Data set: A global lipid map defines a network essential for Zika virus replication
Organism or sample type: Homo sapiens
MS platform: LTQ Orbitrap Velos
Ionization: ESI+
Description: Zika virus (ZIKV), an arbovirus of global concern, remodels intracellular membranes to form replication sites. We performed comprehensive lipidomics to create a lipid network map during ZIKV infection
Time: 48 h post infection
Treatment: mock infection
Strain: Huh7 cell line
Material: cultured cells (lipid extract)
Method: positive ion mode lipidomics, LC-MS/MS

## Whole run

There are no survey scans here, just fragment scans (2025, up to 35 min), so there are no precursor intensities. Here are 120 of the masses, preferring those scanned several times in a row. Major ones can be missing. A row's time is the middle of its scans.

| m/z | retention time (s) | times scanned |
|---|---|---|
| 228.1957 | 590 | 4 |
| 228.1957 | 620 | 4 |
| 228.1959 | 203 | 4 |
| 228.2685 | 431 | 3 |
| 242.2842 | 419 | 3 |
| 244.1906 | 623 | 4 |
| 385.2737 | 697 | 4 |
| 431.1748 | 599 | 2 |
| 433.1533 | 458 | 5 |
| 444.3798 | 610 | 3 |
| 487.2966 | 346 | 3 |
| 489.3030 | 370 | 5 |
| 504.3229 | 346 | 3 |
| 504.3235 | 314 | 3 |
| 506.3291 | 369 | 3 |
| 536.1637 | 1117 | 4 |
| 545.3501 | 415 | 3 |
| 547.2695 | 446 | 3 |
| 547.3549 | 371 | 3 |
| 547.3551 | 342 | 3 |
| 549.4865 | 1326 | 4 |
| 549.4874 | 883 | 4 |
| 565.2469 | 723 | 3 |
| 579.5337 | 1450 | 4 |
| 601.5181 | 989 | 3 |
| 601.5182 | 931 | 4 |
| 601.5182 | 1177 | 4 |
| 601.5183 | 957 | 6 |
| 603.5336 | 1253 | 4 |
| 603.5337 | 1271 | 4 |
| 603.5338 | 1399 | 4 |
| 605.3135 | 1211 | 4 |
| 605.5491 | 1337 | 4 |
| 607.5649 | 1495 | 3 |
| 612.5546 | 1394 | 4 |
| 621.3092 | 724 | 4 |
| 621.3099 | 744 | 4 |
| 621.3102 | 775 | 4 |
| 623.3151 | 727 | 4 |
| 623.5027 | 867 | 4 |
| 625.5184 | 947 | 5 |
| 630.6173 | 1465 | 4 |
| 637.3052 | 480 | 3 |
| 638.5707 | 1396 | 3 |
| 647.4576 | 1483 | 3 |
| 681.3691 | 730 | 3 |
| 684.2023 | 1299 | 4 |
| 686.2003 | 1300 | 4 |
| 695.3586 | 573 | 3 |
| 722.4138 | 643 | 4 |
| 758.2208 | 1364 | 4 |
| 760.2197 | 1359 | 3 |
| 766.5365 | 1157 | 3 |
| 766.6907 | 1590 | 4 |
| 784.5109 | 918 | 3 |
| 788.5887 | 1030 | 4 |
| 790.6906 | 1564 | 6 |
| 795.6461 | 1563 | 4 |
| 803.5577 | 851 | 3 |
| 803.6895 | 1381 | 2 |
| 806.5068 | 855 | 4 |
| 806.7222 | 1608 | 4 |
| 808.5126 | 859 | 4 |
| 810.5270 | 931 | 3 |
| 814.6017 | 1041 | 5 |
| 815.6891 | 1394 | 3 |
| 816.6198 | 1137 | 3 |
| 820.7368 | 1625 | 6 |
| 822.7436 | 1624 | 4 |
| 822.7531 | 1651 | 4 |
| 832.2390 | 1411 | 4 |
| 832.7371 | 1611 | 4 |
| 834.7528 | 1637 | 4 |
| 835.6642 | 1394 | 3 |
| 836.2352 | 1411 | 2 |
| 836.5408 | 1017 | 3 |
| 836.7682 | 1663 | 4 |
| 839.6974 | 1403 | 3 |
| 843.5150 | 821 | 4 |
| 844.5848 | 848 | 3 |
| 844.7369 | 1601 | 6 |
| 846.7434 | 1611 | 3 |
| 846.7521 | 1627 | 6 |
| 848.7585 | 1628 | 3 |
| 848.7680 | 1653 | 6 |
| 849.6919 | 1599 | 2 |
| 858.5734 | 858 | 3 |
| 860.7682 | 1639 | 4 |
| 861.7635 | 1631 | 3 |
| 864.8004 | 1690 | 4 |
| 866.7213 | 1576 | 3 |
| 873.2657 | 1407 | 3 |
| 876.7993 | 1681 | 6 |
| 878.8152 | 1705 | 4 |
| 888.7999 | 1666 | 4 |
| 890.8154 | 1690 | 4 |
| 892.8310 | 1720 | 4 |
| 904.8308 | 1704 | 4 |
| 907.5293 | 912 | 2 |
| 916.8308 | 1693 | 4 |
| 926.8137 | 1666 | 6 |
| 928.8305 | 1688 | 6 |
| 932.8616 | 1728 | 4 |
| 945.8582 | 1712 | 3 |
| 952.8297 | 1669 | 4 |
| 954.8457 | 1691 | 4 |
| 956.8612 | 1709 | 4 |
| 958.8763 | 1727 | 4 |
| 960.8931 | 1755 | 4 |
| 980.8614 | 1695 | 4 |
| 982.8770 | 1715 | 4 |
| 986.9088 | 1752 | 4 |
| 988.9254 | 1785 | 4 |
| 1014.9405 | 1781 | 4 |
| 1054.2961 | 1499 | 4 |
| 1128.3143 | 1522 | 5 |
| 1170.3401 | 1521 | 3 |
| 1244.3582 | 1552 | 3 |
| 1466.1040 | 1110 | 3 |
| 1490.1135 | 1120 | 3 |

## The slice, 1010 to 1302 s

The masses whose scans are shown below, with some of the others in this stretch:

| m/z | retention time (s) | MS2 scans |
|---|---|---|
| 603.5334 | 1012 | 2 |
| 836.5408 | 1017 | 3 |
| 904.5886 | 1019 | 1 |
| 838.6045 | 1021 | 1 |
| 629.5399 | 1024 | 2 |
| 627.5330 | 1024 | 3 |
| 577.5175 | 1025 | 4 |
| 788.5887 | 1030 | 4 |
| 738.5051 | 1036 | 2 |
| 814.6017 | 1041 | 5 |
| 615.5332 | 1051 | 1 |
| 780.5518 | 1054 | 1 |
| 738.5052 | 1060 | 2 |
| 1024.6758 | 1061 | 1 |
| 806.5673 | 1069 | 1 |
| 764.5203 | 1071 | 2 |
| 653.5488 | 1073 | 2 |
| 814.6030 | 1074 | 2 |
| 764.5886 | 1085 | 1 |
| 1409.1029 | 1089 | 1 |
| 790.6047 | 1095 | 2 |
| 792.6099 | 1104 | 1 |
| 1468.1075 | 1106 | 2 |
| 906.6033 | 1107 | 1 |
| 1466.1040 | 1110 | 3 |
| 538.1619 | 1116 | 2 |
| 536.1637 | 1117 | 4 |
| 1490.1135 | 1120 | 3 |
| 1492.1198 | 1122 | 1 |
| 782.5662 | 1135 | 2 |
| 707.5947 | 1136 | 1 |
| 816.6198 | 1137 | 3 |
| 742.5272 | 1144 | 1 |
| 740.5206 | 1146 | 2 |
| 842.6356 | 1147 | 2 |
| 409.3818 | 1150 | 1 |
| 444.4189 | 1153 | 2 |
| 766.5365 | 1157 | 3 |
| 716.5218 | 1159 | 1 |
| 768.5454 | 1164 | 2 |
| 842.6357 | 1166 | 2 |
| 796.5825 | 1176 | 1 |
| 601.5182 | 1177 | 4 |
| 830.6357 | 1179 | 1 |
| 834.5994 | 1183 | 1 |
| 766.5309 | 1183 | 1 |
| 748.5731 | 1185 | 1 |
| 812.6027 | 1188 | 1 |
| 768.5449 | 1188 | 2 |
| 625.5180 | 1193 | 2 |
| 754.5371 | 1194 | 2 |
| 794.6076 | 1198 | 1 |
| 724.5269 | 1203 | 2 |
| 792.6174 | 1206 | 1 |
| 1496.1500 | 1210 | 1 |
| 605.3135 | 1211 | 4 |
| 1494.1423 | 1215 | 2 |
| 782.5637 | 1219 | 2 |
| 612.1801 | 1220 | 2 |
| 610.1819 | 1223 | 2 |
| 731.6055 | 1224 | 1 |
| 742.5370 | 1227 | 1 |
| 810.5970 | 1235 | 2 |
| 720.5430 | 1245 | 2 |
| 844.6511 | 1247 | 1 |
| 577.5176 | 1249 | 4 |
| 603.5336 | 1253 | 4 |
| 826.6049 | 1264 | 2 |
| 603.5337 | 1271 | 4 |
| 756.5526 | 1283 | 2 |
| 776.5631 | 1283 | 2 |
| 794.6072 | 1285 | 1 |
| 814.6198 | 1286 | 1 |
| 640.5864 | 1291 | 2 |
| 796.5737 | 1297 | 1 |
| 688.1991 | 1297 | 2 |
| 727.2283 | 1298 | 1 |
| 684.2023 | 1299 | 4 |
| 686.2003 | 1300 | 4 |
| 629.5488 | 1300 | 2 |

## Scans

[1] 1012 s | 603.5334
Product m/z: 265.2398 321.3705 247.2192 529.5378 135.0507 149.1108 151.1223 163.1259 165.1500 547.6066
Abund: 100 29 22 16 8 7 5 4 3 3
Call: Tentative composition C39H71O4+. Much of the strong signal is not assigned to this ion.

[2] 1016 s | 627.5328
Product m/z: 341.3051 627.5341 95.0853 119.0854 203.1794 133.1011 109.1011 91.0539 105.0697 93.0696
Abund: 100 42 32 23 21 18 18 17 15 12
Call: Tentative composition C41H71O4+.

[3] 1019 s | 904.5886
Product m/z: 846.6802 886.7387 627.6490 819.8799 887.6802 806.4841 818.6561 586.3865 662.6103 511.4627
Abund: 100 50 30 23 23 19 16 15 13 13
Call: Tentative composition C47H87NO13P+. Much of the strong signal is not assigned to this ion.

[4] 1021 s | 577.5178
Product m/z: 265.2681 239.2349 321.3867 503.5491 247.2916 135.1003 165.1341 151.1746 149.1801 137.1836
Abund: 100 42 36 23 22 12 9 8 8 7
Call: The ion is C37H69O4+. This scan alone may not settle the call.

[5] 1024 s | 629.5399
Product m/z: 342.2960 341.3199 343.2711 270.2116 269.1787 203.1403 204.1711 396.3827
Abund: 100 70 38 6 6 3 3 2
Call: Tentative composition C41H71O4+. What was isolated is the M+2 isotope of that ion.

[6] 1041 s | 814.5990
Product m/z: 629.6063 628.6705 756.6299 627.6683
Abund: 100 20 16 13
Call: Tentatively the lipid PS O-39:3 (C45H84NO9P, [M+H]+). This scan alone may not settle the call.

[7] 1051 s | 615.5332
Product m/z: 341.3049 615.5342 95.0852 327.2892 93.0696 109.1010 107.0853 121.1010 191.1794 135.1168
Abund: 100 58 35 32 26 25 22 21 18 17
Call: Tentative composition C40H71O4+.

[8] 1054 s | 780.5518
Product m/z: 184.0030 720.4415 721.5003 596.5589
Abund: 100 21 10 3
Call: Ion C44H79NO8P+, likely [M+H]+ of C44H78NO8P; structure open. Likely class: Glycerophospholipids.

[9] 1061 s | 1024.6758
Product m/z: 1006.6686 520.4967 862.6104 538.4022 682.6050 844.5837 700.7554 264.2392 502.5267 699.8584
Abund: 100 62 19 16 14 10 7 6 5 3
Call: Tentative composition C52H98NO18+.
Structure candidates for C52H97NO18 [M+H]+, most likely first:
CCCCCCCCCCCCCC=CC(O)C(COC1OC(CO)C(OC2OC(CO)C(OC3OC(CO)C(O)C(O)C3O)C(O)C2O)C(O)C1O)NC(=O)CCCCCCCCCCCCCCC (23%)
CCCCCCCCCCCCCC=CC(O)C(COC1OC(COC2OC(COC3OC(CO)C(O)C(O)C3O)C(O)C(O)C2O)C(O)C(O)C1O)NC(=O)CCCCCCCCCCCCCCC (4%)
Gb3Cer d18:0/16:1, CCCCCCCCCC=CCCCCC(=O)NC(COC1OC(CO)C(OC2OC(CO)C(OC3OC(CO)C(O)C(O)C3O)C(O)C2O)C(O)C1O)C(O)CCCCCCCCCCCCCCC (3%)
not listed (70%)

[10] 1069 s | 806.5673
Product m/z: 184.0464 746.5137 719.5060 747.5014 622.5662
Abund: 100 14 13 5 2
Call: Tentative composition C46H81NO8P+.

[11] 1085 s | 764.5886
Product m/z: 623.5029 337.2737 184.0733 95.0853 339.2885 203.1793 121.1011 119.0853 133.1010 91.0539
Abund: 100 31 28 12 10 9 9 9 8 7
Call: Small ions: 133.1010 C10H13+, 121.1011 C9H13+, 119.0853 C9H11+, 95.0853 C7H11+, 91.0539 C7H7+.

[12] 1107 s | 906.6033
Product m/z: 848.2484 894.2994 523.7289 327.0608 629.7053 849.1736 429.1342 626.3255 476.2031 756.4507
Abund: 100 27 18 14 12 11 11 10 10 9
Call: Tentative composition C47H89NO13P+. Another ion of the same compound would help confirm this. Much of the strong signal is not assigned to this ion.

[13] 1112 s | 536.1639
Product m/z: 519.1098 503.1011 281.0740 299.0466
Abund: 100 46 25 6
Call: Reads as siloxane background ion. This scan alone may not settle the call.

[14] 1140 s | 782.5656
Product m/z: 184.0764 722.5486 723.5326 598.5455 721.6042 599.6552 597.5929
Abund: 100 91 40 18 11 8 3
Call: Peaks explained: 723.5326 C42H76O7P+, 722.5486 C42H77NO6P+, 184.0764 C12H10NO+. Likely the lipid PC 36:4 (C44H80NO8P, [M+H]+).

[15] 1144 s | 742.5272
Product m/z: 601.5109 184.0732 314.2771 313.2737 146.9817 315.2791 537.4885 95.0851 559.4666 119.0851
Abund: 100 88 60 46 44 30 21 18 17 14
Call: The ion is C41H75NO8P+. Likely class: Glycerophospholipids. What was isolated is the M+2 isotope of that ion.

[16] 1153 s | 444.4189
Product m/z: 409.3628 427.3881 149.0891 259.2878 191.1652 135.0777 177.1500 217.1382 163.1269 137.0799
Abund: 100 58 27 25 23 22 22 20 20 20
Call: Tentative composition C30H54NO+. Much of the strong signal is not assigned to this ion.

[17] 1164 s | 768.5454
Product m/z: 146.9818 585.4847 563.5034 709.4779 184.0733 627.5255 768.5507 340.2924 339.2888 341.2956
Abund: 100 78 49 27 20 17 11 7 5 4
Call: Tentative composition C41H80NNaO8P+. Likely class: Glycerophospholipids. This scan alone may not settle the call.

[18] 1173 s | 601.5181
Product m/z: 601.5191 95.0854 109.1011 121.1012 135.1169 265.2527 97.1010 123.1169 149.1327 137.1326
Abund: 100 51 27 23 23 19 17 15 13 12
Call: Fragment formulas: 121.1012 C9H13+, 109.1011 C8H13+, 95.0854 C7H11+. Ion C39H69O4+, likely [M+H-H2O]+ of C39H70O5; structure open.

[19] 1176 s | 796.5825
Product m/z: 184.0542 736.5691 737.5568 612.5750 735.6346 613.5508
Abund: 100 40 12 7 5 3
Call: Tentative composition C45H83NO8P+. This scan alone may not settle the call. Much of the strong signal is not assigned to this ion.

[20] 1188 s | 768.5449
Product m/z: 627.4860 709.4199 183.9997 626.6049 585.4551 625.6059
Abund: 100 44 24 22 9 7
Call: Tentative composition C41H80NNaO8P+. This scan alone may not settle the call.

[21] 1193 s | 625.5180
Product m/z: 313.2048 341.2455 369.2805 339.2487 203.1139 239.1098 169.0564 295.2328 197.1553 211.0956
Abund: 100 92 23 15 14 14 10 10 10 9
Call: The ion is C41H69O4+. This scan alone may not settle the call.

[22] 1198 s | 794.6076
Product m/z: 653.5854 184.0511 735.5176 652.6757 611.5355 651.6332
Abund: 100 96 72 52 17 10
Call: Tentative composition C46H85NO7P+. Likely class: Glycerophospholipids. This scan alone may not settle the call.

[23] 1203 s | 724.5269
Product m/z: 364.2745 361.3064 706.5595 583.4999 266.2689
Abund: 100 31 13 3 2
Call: The ion is C41H75NO7P+. This scan alone may not settle the call.

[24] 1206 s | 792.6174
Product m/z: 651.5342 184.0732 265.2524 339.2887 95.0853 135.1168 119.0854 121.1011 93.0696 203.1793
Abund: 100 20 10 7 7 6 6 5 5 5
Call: Small ions: 135.1168 C10H15+, 121.1011 C9H13+, 119.0854 C9H11+, 95.0853 C7H11+.

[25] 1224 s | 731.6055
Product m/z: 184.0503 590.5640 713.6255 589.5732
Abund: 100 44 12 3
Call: Tentative composition C41H84N2O6P+.

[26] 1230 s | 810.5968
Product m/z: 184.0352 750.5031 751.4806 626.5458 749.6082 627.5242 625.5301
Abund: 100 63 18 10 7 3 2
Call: Tentative composition C46H85NO8P+. This scan alone may not settle the call.

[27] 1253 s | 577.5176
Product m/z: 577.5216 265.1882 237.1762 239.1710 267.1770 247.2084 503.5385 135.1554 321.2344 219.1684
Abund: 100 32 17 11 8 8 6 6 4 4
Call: The ion is C37H69O4+. This scan alone may not settle the call.

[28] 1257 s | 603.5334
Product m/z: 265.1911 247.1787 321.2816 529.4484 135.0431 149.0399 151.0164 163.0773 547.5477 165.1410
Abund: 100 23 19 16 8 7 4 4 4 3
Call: Tentative composition C39H71O4+.

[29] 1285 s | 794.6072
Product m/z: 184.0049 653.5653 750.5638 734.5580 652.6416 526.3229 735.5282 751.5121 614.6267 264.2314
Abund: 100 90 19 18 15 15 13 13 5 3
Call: Tentative composition C46H85NO7P+. This scan alone may not settle the call. Much of the strong signal is not assigned to this ion.

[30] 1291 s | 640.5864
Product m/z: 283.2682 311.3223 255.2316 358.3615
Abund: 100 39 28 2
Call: Tentative composition C39H78NO5+. Much of the strong signal is not assigned to this ion.

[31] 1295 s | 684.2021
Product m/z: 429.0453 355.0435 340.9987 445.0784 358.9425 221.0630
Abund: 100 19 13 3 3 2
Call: Reads as siloxane background ion. This scan alone may not settle the call.

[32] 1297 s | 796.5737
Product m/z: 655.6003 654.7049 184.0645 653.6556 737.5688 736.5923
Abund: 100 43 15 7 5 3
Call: Tentative composition C45H81NO8P+. What was isolated is the M+2 isotope of that ion.

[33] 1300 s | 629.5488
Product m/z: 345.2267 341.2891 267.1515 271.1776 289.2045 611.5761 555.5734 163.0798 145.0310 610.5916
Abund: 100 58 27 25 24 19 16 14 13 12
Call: Tentative composition C41H73O4+. Much of the strong signal is not assigned to this ion.

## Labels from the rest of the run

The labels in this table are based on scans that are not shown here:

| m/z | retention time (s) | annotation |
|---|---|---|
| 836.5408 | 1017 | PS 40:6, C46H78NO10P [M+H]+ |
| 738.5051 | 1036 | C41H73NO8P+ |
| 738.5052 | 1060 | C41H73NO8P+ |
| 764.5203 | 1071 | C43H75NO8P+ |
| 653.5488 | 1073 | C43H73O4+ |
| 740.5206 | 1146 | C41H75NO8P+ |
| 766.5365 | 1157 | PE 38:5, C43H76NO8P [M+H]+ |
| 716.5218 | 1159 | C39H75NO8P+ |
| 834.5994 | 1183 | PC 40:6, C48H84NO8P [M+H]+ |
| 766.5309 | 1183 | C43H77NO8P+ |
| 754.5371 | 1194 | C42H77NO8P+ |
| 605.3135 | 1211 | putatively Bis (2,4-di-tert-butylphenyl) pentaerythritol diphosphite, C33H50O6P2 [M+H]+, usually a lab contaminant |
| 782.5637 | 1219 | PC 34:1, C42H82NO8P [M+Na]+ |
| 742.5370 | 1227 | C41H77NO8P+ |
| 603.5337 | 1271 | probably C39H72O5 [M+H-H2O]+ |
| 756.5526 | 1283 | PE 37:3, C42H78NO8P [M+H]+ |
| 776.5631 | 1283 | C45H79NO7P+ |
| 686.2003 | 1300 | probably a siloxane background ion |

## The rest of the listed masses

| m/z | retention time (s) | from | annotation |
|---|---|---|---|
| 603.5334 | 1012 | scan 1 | tentatively C39H71O4+ (the spectrum may be mixed) |
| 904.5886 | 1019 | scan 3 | tentatively C47H87NO13P+ (the spectrum may be mixed) |
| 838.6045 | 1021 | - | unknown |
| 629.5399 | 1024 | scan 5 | perhaps an isotope peak of C41H71O4+ |
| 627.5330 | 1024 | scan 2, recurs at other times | tentatively C41H71O4+ (perhaps background, or a peak's tail) |
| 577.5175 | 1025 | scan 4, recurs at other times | probably C37H69O4+ (perhaps background, or a peak's tail) |
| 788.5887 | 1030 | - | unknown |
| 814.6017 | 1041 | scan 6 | tentatively PS O-39:3, C45H84NO9P [M+H]+ |
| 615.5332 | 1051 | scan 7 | tentatively C40H71O4+ |
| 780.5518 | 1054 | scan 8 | probably C44H78NO8P [M+H]+ |
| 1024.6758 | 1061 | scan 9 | tentatively C52H98NO18+ |
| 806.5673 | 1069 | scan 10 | tentatively C46H81NO8P+ |
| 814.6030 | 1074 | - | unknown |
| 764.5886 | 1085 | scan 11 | unknown |
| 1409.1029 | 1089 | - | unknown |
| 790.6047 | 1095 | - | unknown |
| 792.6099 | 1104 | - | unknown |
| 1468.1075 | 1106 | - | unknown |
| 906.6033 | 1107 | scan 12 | tentatively C47H89NO13P+ (the spectrum may be mixed) |
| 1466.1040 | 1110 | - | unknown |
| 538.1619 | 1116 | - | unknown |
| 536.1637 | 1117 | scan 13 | probably a siloxane background ion |
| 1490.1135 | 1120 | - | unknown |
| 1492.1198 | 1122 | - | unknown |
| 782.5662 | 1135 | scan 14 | likely PC 36:4, C44H80NO8P [M+H]+ |
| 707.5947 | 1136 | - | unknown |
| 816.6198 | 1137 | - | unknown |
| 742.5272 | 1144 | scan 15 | perhaps an isotope peak of C41H75NO8P+ |
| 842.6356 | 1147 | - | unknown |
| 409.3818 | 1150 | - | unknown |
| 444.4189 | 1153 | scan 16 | tentatively C30H54NO+ (the spectrum may be mixed) |
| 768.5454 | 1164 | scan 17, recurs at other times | tentatively C41H80NNaO8P+ (perhaps background, or a peak's tail) |
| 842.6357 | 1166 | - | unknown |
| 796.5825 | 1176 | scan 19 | tentatively C45H83NO8P+ (the spectrum may be mixed) |
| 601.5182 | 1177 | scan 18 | probably C39H70O5 [M+H-H2O]+ |
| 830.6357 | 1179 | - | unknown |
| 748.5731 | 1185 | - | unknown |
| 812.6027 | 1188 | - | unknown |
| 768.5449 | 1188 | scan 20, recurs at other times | tentatively C41H80NNaO8P+ (perhaps background, or a peak's tail) |
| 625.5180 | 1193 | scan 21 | probably C41H69O4+ |
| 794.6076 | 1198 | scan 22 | tentatively C46H85NO7P+ |
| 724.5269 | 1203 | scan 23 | probably C41H75NO7P+ |
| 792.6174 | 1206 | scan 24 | unknown |
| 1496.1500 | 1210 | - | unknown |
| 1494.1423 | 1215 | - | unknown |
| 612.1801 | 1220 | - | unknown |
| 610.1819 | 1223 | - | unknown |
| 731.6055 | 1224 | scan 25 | tentatively C41H84N2O6P+ |
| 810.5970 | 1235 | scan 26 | tentatively C46H85NO8P+ |
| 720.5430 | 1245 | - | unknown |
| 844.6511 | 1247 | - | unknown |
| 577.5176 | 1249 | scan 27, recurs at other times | probably C37H69O4+ (perhaps background, or a peak's tail) |
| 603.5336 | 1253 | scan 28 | tentatively C39H71O4+ |
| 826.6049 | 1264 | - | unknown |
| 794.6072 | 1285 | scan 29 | tentatively C46H85NO7P+ (the spectrum may be mixed) |
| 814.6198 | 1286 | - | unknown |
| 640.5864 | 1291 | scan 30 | tentatively C39H78NO5+ (the spectrum may be mixed) |
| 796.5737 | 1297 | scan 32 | perhaps an isotope peak of C45H81NO8P+ |
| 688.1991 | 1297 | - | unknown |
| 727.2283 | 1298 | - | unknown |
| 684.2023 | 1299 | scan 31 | probably a siloxane background ion |
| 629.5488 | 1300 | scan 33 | tentatively C41H73O4+ (the spectrum may be mixed) |